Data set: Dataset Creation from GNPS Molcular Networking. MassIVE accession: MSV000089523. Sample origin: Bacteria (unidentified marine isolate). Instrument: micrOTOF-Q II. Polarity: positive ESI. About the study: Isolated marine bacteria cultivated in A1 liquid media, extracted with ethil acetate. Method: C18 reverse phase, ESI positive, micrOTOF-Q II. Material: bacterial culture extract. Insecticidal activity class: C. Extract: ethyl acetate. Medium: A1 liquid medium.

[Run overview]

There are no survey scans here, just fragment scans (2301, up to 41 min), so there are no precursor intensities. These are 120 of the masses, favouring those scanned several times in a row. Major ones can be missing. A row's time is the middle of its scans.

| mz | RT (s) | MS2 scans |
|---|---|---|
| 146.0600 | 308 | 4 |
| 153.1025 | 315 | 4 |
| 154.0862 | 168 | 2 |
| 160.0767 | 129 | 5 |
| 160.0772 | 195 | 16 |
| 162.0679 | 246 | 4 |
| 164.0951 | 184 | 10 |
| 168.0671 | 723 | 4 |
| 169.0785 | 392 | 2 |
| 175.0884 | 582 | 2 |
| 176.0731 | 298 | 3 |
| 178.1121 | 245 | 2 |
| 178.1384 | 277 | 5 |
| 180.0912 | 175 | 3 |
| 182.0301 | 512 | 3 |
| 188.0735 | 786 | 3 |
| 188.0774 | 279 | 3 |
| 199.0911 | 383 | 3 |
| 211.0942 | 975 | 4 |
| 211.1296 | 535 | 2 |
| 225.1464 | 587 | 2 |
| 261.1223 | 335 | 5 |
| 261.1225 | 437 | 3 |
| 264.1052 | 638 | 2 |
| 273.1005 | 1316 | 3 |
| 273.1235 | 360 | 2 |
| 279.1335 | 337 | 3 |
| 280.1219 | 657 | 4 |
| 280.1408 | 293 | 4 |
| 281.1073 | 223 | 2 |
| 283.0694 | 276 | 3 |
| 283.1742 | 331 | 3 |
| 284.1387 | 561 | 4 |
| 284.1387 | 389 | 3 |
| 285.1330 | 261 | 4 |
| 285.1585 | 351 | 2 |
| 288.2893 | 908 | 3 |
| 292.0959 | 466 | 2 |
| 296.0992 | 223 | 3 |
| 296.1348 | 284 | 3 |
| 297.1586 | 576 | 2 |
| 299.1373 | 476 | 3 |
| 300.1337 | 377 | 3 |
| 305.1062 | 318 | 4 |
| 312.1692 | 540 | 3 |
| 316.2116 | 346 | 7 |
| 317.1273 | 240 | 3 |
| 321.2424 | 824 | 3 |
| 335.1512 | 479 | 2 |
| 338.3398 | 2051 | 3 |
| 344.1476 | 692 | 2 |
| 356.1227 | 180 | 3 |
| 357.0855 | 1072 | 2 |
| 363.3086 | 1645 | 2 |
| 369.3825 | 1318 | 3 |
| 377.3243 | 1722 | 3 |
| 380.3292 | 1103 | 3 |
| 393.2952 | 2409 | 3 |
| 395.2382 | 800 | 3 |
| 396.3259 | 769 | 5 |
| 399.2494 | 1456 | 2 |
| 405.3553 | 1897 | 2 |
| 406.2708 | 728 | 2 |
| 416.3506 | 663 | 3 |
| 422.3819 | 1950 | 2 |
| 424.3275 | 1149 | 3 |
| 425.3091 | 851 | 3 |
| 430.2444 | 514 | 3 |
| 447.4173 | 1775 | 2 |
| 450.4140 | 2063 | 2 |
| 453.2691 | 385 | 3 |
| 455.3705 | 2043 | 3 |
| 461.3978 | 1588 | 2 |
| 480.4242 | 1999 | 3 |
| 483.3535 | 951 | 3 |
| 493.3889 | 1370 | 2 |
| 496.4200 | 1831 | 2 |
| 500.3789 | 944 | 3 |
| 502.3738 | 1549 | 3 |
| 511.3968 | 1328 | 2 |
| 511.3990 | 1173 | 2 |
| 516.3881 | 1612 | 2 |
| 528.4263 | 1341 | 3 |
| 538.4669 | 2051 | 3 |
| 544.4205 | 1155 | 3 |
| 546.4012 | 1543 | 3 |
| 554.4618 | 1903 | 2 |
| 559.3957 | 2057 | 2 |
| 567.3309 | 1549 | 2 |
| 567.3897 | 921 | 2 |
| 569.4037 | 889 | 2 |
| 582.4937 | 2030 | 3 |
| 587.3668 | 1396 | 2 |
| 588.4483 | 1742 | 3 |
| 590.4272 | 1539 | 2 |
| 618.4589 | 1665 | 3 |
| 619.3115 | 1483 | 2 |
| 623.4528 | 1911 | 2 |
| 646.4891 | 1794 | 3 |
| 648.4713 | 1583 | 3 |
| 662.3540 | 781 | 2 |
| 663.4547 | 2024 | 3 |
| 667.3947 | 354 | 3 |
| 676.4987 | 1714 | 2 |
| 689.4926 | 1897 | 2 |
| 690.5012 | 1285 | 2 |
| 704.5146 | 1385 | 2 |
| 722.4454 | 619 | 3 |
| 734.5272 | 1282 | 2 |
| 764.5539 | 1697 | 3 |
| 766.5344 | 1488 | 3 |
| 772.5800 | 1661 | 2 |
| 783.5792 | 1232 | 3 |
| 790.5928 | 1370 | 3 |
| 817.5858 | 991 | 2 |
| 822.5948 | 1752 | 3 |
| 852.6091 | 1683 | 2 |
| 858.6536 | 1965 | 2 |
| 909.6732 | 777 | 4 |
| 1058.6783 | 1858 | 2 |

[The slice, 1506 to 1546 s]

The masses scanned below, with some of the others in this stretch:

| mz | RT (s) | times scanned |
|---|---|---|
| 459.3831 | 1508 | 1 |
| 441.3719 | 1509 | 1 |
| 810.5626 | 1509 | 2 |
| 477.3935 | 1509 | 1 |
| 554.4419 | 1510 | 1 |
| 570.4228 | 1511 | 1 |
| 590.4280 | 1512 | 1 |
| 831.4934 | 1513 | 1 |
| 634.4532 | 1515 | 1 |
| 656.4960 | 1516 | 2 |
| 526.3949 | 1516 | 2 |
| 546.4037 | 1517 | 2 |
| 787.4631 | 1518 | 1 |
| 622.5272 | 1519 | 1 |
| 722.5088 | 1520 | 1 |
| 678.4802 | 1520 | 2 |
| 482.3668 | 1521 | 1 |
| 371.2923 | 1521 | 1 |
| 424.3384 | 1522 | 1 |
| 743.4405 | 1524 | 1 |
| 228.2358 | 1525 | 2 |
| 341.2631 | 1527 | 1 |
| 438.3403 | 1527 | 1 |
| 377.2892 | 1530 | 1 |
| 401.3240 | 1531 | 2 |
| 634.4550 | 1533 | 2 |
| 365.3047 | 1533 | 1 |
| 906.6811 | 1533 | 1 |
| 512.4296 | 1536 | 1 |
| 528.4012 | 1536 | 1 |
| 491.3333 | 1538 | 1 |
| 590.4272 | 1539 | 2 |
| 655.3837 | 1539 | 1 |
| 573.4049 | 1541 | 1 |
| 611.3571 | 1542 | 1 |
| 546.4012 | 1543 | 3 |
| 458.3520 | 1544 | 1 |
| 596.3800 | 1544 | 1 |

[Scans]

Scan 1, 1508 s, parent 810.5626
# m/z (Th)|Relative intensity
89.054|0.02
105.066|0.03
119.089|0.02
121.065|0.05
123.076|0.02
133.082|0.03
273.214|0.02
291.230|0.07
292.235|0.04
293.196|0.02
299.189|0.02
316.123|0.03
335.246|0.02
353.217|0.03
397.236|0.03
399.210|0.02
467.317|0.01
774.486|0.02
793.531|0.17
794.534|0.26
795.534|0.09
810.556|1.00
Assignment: C41H80NO14+; most likely C41H76O14 as [M+NH4]+. No structure assigned.
Assigned peaks: 121.065 C8H9O+; 291.230 C19H31O2+; 293.196 C14H29O6+; 316.123 C10H22NO10+; 353.217 C16H33O8+; 397.236 C25H33O4+; 399.210 C31H27+; 467.317 C23H47O9+; 793.531 C41H77O14+ (loss of NH3); 810.556 C41H80NO14+ (precursor)
Ranked candidates for C41H76O14 [M+NH4]+: CCCCCCCCCc1ccc(OCCOCCOCCOCCOCCOCCOCCOCCOCCOCCOCCOCCOCCO)cc1: 52%; CCC(C)CCC(CC)c1ccc(OCCOCCOCCOCCOCCOCCOCCOCCOCCOCCOCCOCCOCCO)cc1: 4%; something else: 44%

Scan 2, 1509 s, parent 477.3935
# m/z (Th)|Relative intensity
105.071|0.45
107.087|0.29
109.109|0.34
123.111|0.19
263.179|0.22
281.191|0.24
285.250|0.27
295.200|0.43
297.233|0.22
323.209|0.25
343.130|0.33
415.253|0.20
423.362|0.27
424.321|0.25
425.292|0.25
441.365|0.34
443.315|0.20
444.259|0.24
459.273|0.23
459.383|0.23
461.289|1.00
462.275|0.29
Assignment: Ion formula probably C30H53O4+. Some main peaks are unassigned, so the spectrum may be mixed.

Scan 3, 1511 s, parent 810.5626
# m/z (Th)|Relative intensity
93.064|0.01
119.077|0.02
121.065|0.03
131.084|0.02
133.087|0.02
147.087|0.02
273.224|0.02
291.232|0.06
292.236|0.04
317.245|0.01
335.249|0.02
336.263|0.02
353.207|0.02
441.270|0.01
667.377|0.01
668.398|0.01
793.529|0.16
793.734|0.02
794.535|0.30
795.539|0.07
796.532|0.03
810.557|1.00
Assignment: C41H80NO14+; most likely C41H76O14 as [M+NH4]+. No structure assigned.
Assigned peaks: 121.065 C8H9O+; 131.084 C10H11+; 133.087 C6H13O3+; 291.232 C19H31O2+; 317.245 C21H33O2+; 353.207 C23H29O3+; 793.529 C41H77O14+ (loss of NH3); 796.532 C40H78NO14+ (loss of CH2); 810.557 C41H80NO14+ (precursor)
Ranked candidates for C41H76O14 [M+NH4]+: CCCCCCCCCc1ccc(OCCOCCOCCOCCOCCOCCOCCOCCOCCOCCOCCOCCOCCO)cc1: 52%; CCC(C)CCC(CC)c1ccc(OCCOCCOCCOCCOCCOCCOCCOCCOCCOCCOCCOCCOCCO)cc1: 4%; something else: 44%

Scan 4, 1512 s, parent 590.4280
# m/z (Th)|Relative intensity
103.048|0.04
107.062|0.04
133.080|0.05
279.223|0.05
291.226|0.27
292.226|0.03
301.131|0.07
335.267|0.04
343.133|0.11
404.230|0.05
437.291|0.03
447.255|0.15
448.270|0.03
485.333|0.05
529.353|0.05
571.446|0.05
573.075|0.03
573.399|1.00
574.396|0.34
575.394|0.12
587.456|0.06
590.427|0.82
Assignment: Losses from the precursor: NH3 to 573.399. No formula scored well. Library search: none.

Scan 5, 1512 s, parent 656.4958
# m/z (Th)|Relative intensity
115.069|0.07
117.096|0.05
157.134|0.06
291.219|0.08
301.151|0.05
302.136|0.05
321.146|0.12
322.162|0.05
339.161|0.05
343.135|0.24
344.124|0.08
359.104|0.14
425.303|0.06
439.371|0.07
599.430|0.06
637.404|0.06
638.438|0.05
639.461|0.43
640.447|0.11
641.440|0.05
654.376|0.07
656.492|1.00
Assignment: Losses from the precursor: NH3 to 639.461. No formula scored well. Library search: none.

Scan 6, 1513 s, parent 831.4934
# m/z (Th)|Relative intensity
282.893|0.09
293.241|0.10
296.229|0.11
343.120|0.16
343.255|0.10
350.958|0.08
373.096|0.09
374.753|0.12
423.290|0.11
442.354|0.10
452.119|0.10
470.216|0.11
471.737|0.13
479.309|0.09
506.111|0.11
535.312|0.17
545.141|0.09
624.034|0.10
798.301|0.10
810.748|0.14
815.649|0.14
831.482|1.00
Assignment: Appears at about the same time as scan 1, and together they fit one molecule, C41H76O14, as [M+NH4]+ there and [M+K]+ here. So this ion is probably C41H76KO14+.

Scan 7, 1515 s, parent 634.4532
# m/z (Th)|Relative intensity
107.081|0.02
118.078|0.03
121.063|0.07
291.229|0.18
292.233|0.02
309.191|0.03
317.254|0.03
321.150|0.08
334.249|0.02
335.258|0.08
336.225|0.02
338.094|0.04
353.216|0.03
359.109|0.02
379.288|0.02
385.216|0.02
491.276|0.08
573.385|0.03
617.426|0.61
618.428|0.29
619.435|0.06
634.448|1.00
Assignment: Tentatively Nonoxynol-9, CCCCCCCCCc1ccc(OCCOCCOCCOCCOCCOCCOCCOCCOCCO)cc1 (C33H60O10, [M+NH4]+).
Assigned peaks: 121.063 C8H9O+; 291.229 C19H31O2+; 309.191 C14H29O7+; 334.249 C24H32N+; 335.258 C21H35O3+; 353.216 C16H33O8+; 617.426 C33H61O10+ (loss of NH3); 634.448 C33H64NO10+ (precursor)
Ranked candidates for C33H60O10 [M+NH4]+: Nonoxynol-9, CCCCCCCCCc1ccc(OCCOCCOCCOCCOCCOCCOCCOCCOCCO)cc1: 50%; CCC(C)CCC(CC)c1ccc(OCCOCCOCCOCCOCCOCCOCCOCCOCCO)cc1: 8%; CCC(C)CC(C)(CC)c1ccc(OCCOCCOCCOCCOCCOCCOCCOCCOCCO)cc1: 7%; CCCCCCC(C)(C)c1ccc(OCCOCCOCCOCCOCCOCCOCCOCCOCCO)cc1: 3%; something else: 32%

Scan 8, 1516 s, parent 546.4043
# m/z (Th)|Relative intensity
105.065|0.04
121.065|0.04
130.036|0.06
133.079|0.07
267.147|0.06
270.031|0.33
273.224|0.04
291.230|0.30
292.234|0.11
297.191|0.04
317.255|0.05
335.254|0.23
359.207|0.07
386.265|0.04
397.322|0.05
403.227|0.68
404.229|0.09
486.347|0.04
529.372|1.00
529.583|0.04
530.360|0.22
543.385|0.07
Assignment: Ion formula probably C29H56NO8+. This scan alone may not settle the call.
Assigned peaks: 121.065 C8H9O+; 291.230 C19H31O2+; 359.207 C18H31O7+; 403.227 C20H35O8+; 529.372 C29H53O8+ (loss of NH3); 530.360 C28H52NO8+ (loss of CH4)

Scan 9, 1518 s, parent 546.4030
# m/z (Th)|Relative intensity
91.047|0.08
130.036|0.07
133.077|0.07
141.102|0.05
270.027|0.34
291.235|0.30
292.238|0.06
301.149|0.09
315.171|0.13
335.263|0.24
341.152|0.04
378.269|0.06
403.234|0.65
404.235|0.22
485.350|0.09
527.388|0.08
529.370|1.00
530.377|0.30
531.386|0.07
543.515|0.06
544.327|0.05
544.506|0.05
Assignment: Ion formula probably C29H56NO8+. This scan alone may not settle the call.
Assigned peaks: 403.234 C20H35O8+; 485.350 C27H49O7+ (loss of C2H7NO); 529.370 C29H53O8+ (loss of NH3)

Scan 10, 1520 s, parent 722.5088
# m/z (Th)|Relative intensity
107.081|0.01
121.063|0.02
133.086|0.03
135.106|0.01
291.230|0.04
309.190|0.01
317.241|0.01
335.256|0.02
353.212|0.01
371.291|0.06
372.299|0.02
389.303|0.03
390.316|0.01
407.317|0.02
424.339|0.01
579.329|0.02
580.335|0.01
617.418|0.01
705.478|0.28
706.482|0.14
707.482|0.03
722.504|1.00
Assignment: C37H72NO12+; most likely C37H68O12 as [M+NH4]+. No structure assigned.
Assigned peaks: 121.063 C8H9O+; 133.086 C6H13O3+; 291.230 C19H31O2+; 309.190 C14H29O7+; 335.256 C21H35O3+; 371.291 C25H39O2+; 389.303 C25H41O3+; 424.339 C25H46NO4+; 579.329 C28H51O12+; 705.478 C37H69O12+ (loss of NH3); 722.504 C37H72NO12+ (precursor)
Ranked candidates for C37H68O12 [M+NH4]+: CCCCCCCCCc1ccc(OCCOCCOCCOCCOCCOCCOCCOCCOCCOCCOCCO)cc1: 49%; CCCCCCC(C)(C)c1ccc(OCCOCCOCCOCCOCCOCCOCCOCCOCCOCCOCCO)cc1: 5%; CCC(C)CCC(CC)c1ccc(OCCOCCOCCOCCOCCOCCOCCOCCOCCOCCOCCO)cc1: 4%; something else: 42%

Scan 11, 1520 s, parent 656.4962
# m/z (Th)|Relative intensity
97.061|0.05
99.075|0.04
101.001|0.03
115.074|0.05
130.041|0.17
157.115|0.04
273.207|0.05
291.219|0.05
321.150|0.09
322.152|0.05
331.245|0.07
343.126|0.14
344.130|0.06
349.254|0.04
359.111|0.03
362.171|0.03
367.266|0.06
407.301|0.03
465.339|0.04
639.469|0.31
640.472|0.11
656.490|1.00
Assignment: Losses from the precursor: NH3 to 639.469. Formula candidates: C39H66N3O5+ 0.18. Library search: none.

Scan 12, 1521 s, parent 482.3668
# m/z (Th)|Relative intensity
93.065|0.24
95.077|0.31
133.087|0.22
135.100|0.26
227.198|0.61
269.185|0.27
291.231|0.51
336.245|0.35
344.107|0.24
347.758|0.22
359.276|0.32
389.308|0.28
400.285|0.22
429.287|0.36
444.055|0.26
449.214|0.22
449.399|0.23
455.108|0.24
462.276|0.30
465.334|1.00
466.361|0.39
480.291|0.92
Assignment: Losses from the precursor: NH3 to 465.334. By mass alone: 135.100 C6H15O3+. No formula scored well. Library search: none.

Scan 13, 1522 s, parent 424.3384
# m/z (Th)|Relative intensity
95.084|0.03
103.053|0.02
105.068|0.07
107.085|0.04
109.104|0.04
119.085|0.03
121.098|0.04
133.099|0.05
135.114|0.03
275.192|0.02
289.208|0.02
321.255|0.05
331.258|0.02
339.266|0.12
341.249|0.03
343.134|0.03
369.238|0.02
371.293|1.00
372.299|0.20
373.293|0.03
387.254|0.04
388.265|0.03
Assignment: Tentatively Methyl Deoxycholate, COC(=O)CCC(C)C1CCC2C3CCC4CC(O)CCC4(C)C3CC(O)C12C or a related isomer (C25H42O4, [M+NH4]+). Likely class: Steroids and steroid derivatives.
Assigned peaks: 105.068 C8H9+; 133.099 C10H13+; 321.255 C24H33+; 339.266 C24H35O+; 371.293 C25H39O2+ (loss of 2 H2O + NH3)
Ranked candidates for C25H42O4 [M+NH4]+: Methyl Deoxycholate, COC(=O)CCC(C)C1CCC2C3CCC4CC(O)CCC4(C)C3CC(O)C12C: 39%; COC(=O)CCC(C)C1CCC2C3C(O)CC4CC(O)CCC4(C)C3CCC12C: 9%; CC(CCC(=O)O)C1CCC2C3C(O)C(C)C4CC(O)CCC4(C)C3CCC12C: 4%; something else: 48%

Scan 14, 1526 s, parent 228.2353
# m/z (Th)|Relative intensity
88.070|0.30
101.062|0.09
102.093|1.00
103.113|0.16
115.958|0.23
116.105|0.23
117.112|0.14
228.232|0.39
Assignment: By mass alone: 103.113 C6H15O+. No formula scored well. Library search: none.

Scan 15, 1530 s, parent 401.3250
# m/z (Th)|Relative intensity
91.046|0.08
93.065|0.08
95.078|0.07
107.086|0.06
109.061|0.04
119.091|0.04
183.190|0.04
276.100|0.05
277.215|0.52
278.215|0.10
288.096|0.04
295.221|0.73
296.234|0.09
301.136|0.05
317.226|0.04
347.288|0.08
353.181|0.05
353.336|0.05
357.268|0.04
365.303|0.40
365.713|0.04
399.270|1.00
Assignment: Losses from the precursor: 2 H2O to 365.303. By mass alone: 107.086 C8H11+. No formula scored well. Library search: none.

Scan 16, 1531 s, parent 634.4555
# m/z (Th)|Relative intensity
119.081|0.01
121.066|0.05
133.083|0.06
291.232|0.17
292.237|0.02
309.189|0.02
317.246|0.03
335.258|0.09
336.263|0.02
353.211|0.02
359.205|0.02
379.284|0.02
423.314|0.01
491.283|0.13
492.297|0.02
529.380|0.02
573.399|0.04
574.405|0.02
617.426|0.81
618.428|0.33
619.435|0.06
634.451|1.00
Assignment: Tentatively Nonoxynol-9, CCCCCCCCCc1ccc(OCCOCCOCCOCCOCCOCCOCCOCCOCCO)cc1 (C33H60O10, [M+NH4]+).
Assigned peaks: 121.066 C8H9O+; 291.232 C19H31O2+; 335.258 C21H35O3+; 491.283 C24H43O10+; 573.399 C31H57O9+ (loss of C2H7NO); 617.426 C33H61O10+ (loss of NH3); 634.451 C33H64NO10+ (precursor)
Ranked candidates for C33H60O10 [M+NH4]+: Nonoxynol-9, CCCCCCCCCc1ccc(OCCOCCOCCOCCOCCOCCOCCOCCOCCO)cc1: 53%; CCC(C)CCC(CC)c1ccc(OCCOCCOCCOCCOCCOCCOCCOCCOCCO)cc1: 8%; CCC(C)CC(C)(CC)c1ccc(OCCOCCOCCOCCOCCOCCOCCOCCOCCO)cc1: 7%; CCCCCCC(C)(C)c1ccc(OCCOCCOCCOCCOCCOCCOCCOCCOCCO)cc1: 3%; something else: 29%

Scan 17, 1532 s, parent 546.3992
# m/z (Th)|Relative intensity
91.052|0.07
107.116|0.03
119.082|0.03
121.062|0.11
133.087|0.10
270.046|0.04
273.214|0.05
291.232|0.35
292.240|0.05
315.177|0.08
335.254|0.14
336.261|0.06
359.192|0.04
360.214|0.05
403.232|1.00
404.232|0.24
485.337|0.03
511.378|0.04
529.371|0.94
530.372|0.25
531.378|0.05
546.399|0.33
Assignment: C29H56NO8+; most likely C29H52O8 as [M+NH4]+. No structure assigned.
Assigned peaks: 91.052 C7H7+; 121.062 C8H9O+; 291.232 C19H31O2+; 315.177 C16H27O6+; 403.232 C20H35O8+; 529.371 C29H53O8+ (loss of NH3); 546.399 C29H56NO8+ (precursor)
Ranked candidates for C29H52O8 [M+NH4]+: CCCCCCC(C)(C)c1ccc(OCCOCCOCCOCCOCCOCCOCCO)cc1: 8%; CCCCCCCCCc1ccc(OCCOCCOCCOCCOCCOCCOCCO)cc1: 5%; something else: 87%

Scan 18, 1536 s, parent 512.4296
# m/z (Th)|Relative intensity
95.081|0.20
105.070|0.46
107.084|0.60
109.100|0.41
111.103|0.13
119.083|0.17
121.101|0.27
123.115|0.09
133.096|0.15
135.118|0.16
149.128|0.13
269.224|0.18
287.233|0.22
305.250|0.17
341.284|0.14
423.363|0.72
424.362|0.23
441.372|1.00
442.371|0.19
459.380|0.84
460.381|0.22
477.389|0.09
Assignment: Ion formula probably C30H58NO5+.
Assigned peaks: 105.070 C8H9+; 107.084 C8H11+; 109.100 C8H13+; 121.101 C9H13+; 123.115 C9H15+; 135.118 C10H15+; 269.224 C20H29+; 423.363 C30H47O+; 441.372 C30H49O2+; 442.371 C29H48NO2+; 459.380 C30H51O3+ (loss of 2 H2O + NH3); 477.389 C30H53O4+ (loss of H2O + NH3)

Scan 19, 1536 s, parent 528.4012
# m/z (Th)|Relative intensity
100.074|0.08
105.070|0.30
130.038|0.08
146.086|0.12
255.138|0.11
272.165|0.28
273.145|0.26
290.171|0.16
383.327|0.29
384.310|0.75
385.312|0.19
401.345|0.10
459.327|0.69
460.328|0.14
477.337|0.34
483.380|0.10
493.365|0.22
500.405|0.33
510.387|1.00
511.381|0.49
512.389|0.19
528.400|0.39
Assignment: C28H54N3O6+; most likely C28H53N3O6 as [M+H]+. No structure assigned.
Assigned peaks: 100.074 C5H10NO+; 105.070 C8H9+; 130.038 C7H4N3+; 255.138 C17H19O2+; 272.165 C17H22NO2+; 384.310 C22H42NO4+; 483.380 C27H51N2O5+ (loss of CH3NO); 493.365 C28H49N2O5+ (loss of H2O + NH3); 500.405 C27H54N3O5+ (loss of CO); 510.387 C28H52N3O5+ (loss of H2O); 528.400 C28H54N3O6+ (precursor)

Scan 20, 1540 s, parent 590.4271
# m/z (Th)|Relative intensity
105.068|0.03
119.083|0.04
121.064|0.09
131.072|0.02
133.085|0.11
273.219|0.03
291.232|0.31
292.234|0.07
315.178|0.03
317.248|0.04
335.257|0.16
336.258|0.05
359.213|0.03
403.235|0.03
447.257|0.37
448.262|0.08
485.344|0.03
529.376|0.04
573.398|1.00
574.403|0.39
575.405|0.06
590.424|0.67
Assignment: Ion formula probably C31H60NO9+.
Assigned peaks: 121.064 C8H9O+; 291.232 C19H31O2+; 317.248 C21H33O2+; 447.257 C22H39O9+; 573.398 C31H57O9+ (loss of NH3); 590.424 C31H60NO9+ (precursor)
Ranked candidates for C31H56O9 [M+NH4]+: CCCCCCCCCc1ccc(OCCOCCOCCOCCOCCOCCOCCOCCO)cc1: 13%; CCCCCCC(C)(C)c1ccc(OCCOCCOCCOCCOCCOCCOCCOCCO)cc1: 7%; something else: 80%

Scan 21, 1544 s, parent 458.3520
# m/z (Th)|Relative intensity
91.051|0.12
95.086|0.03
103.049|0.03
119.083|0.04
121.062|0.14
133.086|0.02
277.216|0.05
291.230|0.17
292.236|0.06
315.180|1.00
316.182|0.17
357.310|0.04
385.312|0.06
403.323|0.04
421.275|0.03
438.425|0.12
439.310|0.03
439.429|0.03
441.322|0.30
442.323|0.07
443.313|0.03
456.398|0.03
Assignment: Ion formula probably C25H48NO6+. This scan alone may not settle the call.
Assigned peaks: 315.180 C16H27O6+; 441.322 C25H45O6+ (loss of NH3)
Ranked candidates for C25H44O6 [M+NH4]+: CCCCCCC(C)(C)c1ccc(OCCOCCOCCOCCOCCO)cc1: 16%; CCCCCCCCCc1ccc(OCCOCCOCCOCCOCCO)cc1: 7%; something else: 77%

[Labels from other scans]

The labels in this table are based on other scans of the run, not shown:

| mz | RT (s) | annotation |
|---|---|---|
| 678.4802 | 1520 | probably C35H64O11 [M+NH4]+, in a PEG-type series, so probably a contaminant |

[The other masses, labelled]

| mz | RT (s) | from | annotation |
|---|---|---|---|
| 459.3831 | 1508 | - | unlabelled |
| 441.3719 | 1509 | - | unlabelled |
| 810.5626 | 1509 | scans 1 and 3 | probably C41H76O14 [M+NH4]+, in a PEG-type series, so probably a contaminant |
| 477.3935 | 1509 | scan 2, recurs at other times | tentatively C30H53O4+ (the spectrum may be mixed) (perhaps background, or a peak's tail) |
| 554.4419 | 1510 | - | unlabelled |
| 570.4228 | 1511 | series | probably a PEG-type polymer or detergent, in a series with steps of C2H4O |
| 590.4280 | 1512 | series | probably a PEG-type polymer or detergent, in a series with steps of C2H4O |
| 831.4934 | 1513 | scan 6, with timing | probably [M+K]+ of the molecule that gives 810.5626 (C41H76O14), in a PEG-type series, so probably a contaminant |
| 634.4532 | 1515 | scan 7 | tentatively Nonoxynol-9, C33H60O10 [M+NH4]+, usually a lab contaminant |
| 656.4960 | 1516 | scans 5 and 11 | unlabelled |
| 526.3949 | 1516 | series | probably a PEG-type polymer or detergent, in a series with steps of C2H4O |
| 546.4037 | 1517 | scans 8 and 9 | tentatively C29H56NO8+, in a PEG-type series, so probably a contaminant |
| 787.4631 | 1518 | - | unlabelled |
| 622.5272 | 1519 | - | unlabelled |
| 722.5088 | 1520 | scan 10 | probably C37H68O12 [M+NH4]+, in a PEG-type series, so probably a contaminant |
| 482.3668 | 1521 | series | probably a PEG-type polymer or detergent, in a series with steps of C2H4O |
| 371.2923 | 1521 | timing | probably [M+H-2H2O]+ of the molecule that gives 424.3384 (tentatively Methyl Deoxycholate or an isomer) |
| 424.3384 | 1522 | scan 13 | tentatively Methyl Deoxycholate or an isomer, C25H42O4 [M+NH4]+ |
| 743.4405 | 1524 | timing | probably [M+K]+ of the molecule that gives 722.5088 (C37H68O12), in a PEG-type series, so probably a contaminant |
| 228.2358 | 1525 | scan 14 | unlabelled |
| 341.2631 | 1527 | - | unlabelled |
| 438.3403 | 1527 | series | probably a PEG-type polymer or detergent, in a series with steps of C2H4O |
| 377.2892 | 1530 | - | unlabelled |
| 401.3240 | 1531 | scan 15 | unlabelled |
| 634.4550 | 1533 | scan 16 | tentatively Nonoxynol-9, C33H60O10 [M+NH4]+, usually a lab contaminant |
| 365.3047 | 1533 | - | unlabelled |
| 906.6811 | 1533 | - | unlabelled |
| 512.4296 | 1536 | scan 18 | tentatively C30H58NO5+ |
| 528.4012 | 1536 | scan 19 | probably C28H53N3O6 [M+H]+ |
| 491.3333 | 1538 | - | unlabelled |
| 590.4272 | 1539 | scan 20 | tentatively C31H60NO9+, in a PEG-type series, so probably a contaminant |
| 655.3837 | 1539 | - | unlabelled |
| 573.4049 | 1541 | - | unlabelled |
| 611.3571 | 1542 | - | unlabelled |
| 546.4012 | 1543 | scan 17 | probably C29H52O8 [M+NH4]+, in a PEG-type series, so probably a contaminant |
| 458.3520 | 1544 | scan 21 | tentatively C25H48NO6+ |
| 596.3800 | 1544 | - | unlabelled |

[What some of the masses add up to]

- At 1509 s, 2 masses probably come from one molecule, C41H76O14, in a PEG-type series, so probably a contaminant: 810.5626 [M+NH4]+ and 831.4934 [M+K]+.
- At 1520 s, 2 masses probably come from one molecule, C37H68O12, in a PEG-type series, so probably a contaminant: 722.5088 [M+NH4]+ and 743.4405 [M+K]+.
- At 1522 s, 2 masses probably come from one molecule, tentatively Methyl Deoxycholate or an isomer (C25H42O4): 424.3384 [M+NH4]+ and 371.2923 [M+H-2H2O]+.